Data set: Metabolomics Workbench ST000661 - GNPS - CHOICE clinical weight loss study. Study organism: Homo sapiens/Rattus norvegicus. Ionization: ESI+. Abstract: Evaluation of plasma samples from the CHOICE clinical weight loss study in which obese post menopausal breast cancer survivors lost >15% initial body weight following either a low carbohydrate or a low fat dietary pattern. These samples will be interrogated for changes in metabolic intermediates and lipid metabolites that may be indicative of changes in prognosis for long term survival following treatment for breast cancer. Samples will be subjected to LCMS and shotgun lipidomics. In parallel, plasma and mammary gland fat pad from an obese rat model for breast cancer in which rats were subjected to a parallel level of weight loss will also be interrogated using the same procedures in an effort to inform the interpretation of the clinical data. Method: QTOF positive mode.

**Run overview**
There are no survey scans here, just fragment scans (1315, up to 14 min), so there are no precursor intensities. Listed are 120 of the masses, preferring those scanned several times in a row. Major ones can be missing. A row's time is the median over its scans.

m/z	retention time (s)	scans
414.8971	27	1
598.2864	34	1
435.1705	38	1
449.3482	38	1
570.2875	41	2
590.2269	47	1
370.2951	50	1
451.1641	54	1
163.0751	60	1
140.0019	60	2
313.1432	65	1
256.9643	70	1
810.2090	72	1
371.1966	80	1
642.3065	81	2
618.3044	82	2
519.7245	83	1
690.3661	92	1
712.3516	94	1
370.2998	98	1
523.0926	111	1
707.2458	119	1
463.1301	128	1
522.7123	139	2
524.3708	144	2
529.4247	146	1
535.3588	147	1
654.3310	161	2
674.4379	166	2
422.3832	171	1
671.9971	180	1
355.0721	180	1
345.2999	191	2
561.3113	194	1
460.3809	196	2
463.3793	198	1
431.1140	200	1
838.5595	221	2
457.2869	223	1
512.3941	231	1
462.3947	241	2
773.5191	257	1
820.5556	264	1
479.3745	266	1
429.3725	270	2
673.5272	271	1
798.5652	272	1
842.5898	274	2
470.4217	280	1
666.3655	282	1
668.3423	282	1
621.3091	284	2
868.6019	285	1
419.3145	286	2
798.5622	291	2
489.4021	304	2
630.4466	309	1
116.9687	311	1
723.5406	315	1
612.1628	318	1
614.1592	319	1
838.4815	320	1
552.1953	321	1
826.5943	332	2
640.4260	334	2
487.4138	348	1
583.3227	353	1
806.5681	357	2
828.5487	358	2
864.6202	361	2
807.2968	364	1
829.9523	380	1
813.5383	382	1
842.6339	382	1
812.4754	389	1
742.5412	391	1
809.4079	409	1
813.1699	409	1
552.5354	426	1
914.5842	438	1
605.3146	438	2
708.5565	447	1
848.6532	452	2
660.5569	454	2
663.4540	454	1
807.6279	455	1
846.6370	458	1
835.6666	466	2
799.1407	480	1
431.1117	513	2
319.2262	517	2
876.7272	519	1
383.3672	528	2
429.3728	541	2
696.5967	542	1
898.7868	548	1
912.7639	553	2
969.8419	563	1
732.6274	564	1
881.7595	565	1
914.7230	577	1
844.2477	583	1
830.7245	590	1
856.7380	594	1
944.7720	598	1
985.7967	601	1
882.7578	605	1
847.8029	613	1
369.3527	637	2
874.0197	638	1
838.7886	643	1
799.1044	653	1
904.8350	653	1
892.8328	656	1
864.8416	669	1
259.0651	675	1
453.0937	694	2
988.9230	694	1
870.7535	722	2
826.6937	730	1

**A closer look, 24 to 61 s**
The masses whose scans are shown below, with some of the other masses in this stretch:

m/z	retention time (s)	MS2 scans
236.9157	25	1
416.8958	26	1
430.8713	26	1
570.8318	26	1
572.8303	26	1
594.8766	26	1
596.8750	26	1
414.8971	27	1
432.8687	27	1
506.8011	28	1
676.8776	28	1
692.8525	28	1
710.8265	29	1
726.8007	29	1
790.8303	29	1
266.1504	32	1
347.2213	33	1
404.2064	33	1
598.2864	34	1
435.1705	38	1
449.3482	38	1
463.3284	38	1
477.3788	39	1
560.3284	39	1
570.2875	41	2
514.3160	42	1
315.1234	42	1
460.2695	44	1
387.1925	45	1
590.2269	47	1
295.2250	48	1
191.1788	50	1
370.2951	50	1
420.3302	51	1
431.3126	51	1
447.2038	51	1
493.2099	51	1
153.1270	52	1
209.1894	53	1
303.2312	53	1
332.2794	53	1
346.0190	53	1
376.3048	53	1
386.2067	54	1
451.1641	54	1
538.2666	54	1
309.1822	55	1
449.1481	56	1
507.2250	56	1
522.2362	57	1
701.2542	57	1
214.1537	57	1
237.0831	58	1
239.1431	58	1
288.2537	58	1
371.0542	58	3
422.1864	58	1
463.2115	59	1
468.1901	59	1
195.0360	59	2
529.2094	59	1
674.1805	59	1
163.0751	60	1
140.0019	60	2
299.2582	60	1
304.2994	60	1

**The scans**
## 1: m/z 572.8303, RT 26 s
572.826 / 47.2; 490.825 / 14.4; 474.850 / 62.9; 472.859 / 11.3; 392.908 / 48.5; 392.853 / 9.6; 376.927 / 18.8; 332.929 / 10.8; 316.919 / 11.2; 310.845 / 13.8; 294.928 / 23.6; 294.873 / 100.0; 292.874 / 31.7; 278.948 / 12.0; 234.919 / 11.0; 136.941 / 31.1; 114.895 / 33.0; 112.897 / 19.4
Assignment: Likely inorganic or metal-containing ion.

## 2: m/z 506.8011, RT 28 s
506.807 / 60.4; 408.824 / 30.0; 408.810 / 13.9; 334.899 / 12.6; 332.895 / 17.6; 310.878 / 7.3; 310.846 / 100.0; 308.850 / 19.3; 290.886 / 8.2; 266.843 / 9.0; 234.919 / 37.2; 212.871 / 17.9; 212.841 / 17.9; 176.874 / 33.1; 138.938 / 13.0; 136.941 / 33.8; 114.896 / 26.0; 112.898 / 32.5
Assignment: Likely inorganic or metal-containing ion.

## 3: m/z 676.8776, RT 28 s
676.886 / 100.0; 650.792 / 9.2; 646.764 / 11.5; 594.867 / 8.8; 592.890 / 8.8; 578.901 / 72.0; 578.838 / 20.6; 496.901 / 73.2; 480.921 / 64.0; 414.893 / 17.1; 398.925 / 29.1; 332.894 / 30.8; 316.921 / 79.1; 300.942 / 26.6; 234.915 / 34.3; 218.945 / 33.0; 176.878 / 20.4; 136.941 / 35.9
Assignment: Likely inorganic or metal-containing ion.

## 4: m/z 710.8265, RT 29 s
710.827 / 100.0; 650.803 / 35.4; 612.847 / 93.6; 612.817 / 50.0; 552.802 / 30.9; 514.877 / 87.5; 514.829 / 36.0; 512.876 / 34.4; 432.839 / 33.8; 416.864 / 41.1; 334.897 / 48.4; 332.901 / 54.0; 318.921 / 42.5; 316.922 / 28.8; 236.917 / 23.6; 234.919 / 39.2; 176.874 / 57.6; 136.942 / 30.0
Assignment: Probably not a sample metabolite as such: salt cluster ion, C9H13O20PNa7K2+.

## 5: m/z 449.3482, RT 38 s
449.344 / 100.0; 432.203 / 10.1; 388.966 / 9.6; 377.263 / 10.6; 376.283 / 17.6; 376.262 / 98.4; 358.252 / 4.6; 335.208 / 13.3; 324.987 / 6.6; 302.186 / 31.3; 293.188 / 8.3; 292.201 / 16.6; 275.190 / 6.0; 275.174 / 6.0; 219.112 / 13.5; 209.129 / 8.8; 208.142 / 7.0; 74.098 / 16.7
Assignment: Candidate ion formulas, none certain: C25H45N4O3+ 0.12. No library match.

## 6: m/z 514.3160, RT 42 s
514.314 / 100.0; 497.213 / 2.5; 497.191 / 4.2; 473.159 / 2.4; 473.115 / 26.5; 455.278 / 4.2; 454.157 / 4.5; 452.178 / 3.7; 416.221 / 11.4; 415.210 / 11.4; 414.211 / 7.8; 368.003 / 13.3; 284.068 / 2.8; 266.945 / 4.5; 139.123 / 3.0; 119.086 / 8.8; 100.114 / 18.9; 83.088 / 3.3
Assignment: Small ions: 139.123 C8H15N2+, 119.086 C9H11+. No confident formula. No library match.

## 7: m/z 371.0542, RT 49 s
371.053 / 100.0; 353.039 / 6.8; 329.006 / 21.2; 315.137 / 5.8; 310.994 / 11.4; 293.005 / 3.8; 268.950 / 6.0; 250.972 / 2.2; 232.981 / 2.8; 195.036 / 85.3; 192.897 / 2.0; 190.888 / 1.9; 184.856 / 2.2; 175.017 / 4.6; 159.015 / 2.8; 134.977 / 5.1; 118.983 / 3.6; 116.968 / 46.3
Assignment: Likely metal adduct ion.

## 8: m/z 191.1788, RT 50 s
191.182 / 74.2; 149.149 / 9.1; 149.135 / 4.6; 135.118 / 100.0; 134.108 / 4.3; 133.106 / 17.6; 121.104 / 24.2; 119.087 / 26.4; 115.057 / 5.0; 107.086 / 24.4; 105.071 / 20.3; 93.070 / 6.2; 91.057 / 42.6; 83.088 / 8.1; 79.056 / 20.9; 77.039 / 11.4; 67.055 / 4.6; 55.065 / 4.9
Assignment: Small ions: 135.118 C10H15+, 107.086 C8H11+, 93.070 C7H9+, 77.039 C6H5+. No confident formula. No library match.

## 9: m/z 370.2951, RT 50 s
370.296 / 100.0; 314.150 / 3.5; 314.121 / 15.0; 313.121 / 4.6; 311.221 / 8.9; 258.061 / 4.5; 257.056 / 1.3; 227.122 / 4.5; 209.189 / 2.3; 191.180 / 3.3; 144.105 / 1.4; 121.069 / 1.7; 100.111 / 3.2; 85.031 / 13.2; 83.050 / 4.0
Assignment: The ion is C21H40NO4+.

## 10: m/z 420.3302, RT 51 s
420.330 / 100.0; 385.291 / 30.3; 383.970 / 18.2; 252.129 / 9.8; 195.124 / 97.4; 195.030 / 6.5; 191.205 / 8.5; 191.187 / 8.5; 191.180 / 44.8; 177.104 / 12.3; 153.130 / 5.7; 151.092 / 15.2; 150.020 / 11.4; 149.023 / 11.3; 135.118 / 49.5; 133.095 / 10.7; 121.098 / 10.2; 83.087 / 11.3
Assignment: Neutral losses: H2O + NH3 to 385.291. Small ions: 135.118 C10H15+. Candidate ion formulas, none certain: C22H46NO6+ 0.13. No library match.

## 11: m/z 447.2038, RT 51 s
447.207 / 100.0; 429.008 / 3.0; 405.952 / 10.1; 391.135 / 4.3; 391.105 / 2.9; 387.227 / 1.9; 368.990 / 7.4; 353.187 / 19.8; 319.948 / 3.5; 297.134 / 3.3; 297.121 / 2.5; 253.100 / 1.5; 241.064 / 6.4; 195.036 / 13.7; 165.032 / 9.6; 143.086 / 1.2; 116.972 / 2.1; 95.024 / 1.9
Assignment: Small ions: 143.086 C11H11+, 95.024 C4H3N2O+. No confident formula. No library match.

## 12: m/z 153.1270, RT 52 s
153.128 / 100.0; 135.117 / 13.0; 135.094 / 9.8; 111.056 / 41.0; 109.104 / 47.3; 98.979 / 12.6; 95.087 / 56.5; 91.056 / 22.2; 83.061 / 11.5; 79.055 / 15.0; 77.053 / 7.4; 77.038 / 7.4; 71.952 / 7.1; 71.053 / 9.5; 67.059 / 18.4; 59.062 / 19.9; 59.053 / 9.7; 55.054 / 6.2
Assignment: The ion is C10H17O+. Much of the strong signal is not assigned to this ion.

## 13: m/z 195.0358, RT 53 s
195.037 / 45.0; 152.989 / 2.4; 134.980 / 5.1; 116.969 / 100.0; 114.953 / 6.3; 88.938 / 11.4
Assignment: Likely inorganic or metal-containing ion.

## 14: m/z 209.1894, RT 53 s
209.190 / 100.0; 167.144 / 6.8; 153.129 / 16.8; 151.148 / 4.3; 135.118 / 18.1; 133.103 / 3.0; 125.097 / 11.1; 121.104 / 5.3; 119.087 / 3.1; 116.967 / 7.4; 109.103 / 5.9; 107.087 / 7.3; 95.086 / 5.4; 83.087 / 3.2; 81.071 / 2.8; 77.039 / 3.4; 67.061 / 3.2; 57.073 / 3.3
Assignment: The ion is C14H25O+. This scan alone may not settle the call.

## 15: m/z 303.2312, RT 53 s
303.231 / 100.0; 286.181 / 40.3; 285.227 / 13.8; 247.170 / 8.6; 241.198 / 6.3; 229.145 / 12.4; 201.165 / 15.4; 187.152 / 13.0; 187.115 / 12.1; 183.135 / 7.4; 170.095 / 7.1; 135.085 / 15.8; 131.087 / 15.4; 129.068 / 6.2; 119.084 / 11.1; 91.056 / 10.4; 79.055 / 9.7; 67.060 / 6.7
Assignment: The ion is C20H31O2+.

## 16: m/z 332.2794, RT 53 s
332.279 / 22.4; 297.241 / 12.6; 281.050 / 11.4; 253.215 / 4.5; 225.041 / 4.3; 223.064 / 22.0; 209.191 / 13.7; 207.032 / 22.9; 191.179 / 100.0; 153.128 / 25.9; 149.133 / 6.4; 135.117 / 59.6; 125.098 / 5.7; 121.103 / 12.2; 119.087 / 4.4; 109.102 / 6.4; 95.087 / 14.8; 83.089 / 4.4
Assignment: The ion is C18H38NO4+. This scan alone may not settle the call. Much of the strong signal is not assigned to this ion.

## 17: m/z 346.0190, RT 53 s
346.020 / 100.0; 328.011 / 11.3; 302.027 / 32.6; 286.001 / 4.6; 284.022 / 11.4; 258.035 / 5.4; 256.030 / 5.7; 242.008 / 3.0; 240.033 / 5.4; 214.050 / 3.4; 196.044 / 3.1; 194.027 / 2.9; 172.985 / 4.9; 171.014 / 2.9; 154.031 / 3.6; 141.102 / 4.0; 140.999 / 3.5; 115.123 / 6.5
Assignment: Likely metal adduct ion.

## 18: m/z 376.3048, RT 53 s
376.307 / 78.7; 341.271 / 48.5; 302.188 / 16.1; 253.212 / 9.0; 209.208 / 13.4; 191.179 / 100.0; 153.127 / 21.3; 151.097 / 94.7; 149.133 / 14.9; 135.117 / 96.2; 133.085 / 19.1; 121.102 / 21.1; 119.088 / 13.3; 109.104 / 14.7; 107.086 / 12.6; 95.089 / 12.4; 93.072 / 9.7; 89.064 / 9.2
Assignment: Ion formula probably C20H42NO5+.
Assigned peaks:
107.086: C8H11+
121.102: C9H13+
135.117: C10H15+
149.133: C11H17+
151.097: C6H15O4+
153.127: C10H17O+
191.179: C14H23+
341.271: C20H37O4+ (H2O + NH3 lost)
376.307: C20H42NO5+ precursor

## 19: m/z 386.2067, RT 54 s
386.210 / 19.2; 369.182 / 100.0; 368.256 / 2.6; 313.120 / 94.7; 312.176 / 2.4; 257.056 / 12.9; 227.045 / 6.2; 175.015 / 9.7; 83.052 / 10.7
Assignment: Ion formula probably C19H33NO5P+.
Assigned peaks:
175.015: C6H8O4P+
227.045: C10H12O4P+ (C9H21NO lost)
257.056: C11H14O5P+ (C8H19N lost)
313.120: C15H22O5P+ (C4H11N lost)
369.182: C19H30O5P+ (NH3 lost)
386.210: C19H33NO5P+ precursor

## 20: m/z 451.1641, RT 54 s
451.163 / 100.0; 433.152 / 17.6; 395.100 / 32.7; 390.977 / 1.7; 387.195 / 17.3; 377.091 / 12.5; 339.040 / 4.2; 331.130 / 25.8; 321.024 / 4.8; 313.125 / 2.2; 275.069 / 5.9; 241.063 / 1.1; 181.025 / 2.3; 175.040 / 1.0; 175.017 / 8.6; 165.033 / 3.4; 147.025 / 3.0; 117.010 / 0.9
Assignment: Neutral losses: H2O to 433.152, C4H8 to 395.100. No confident formula. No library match.

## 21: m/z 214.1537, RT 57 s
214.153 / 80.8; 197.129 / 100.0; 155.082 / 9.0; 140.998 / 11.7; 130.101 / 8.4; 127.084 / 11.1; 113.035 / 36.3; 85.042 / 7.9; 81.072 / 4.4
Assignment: Candidate ion formulas, none certain: C10H20N3O2+ 0.90. If right, neutral C10H19N3O2, [M+H]+. Under C10H20N3O2+: assigned ions: 197.129 C10H17N2O2+, 155.082 C7H11N2O2+, 113.035 C4H5N2O2+. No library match.

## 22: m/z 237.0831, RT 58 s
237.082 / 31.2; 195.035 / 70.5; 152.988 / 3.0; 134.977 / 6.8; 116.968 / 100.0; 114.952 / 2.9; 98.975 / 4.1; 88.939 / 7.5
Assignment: Likely inorganic or metal-containing ion.

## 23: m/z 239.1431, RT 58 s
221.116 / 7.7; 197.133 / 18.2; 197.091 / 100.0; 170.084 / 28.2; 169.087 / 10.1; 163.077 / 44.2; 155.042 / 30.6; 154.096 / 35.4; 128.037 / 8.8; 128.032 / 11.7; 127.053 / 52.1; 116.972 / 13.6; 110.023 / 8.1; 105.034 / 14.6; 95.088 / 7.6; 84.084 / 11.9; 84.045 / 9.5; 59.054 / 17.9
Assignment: Neutral losses: C2H2O to 197.133. No confident formula. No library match.

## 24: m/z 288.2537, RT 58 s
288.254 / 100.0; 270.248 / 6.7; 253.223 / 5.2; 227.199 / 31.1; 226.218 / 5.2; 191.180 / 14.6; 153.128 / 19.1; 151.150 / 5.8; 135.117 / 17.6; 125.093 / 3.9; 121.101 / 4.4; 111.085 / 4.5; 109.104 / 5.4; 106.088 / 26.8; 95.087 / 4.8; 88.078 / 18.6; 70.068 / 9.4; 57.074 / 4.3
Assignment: The ion is C16H34NO3+. This scan alone may not settle the call.

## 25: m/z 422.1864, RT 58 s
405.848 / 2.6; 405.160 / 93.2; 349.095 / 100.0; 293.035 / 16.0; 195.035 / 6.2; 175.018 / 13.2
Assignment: Neutral losses: NH3 to 405.160. No confident formula. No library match.

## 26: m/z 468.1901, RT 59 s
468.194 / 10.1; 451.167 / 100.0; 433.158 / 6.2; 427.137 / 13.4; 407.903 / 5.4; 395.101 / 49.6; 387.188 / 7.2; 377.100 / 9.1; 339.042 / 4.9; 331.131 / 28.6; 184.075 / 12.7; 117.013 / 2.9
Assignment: Candidate ion formulas, none certain: C24H30F3NO3P+ 0.24; C25H30ClF3NO2+ 0.24; C23H29F3N3O2S+ 0.15. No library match.

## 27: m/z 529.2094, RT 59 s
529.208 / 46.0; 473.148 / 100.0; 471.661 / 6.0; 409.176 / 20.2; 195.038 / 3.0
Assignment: Neutral losses: C4H8 to 473.148. Candidate ion formulas, none certain: C32H30N2NaO4+ 0.47. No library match.

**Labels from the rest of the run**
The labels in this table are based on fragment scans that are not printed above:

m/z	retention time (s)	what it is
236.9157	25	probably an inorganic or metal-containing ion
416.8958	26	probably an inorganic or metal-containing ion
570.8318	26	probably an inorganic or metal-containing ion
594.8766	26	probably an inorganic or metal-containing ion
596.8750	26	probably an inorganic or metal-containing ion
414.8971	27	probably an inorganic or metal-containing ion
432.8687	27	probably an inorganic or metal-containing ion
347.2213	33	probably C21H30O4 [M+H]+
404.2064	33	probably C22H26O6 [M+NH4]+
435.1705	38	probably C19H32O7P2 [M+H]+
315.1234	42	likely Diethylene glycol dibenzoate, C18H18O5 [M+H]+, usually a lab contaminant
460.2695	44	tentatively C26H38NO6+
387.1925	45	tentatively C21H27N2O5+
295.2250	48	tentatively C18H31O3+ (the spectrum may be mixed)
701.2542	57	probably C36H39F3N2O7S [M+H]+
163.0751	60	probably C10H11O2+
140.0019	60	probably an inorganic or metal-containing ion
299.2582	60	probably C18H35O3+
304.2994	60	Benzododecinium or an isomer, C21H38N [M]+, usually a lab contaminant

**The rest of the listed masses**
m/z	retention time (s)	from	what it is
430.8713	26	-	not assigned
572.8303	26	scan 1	probably an inorganic or metal-containing ion
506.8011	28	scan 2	probably an inorganic or metal-containing ion
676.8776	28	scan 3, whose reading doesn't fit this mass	not assigned
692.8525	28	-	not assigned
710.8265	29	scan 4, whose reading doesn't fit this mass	not assigned
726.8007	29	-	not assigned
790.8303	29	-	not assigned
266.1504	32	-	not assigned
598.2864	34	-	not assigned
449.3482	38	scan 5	not assigned
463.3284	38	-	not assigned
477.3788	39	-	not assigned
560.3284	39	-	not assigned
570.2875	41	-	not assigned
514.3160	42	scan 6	not assigned
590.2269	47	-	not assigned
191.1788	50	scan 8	not assigned
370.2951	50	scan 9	probably C21H40NO4+
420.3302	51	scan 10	not assigned
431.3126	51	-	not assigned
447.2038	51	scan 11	not assigned
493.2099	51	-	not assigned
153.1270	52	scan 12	probably C10H17O+ (the spectrum may be mixed)
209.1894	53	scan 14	probably C14H25O+
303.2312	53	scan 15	probably C20H31O2+
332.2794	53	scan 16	probably C18H38NO4+ (the spectrum may be mixed)
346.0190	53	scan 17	probably a metal adduct ion
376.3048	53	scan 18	tentatively C20H42NO5+
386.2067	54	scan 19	tentatively C19H33NO5P+
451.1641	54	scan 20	not assigned
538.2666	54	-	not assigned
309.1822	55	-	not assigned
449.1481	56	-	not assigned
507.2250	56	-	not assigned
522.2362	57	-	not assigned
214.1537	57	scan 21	not assigned
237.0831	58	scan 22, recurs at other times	probably an inorganic or metal-containing ion (perhaps background, or a peak's tail)
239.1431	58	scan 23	not assigned
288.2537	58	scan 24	probably C16H34NO3+
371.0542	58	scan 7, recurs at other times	probably a metal adduct ion (perhaps background, or a peak's tail)
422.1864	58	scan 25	not assigned
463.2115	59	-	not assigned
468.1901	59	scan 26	not assigned
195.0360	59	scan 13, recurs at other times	probably an inorganic or metal-containing ion (perhaps background, or a peak's tail)
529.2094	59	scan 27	not assigned
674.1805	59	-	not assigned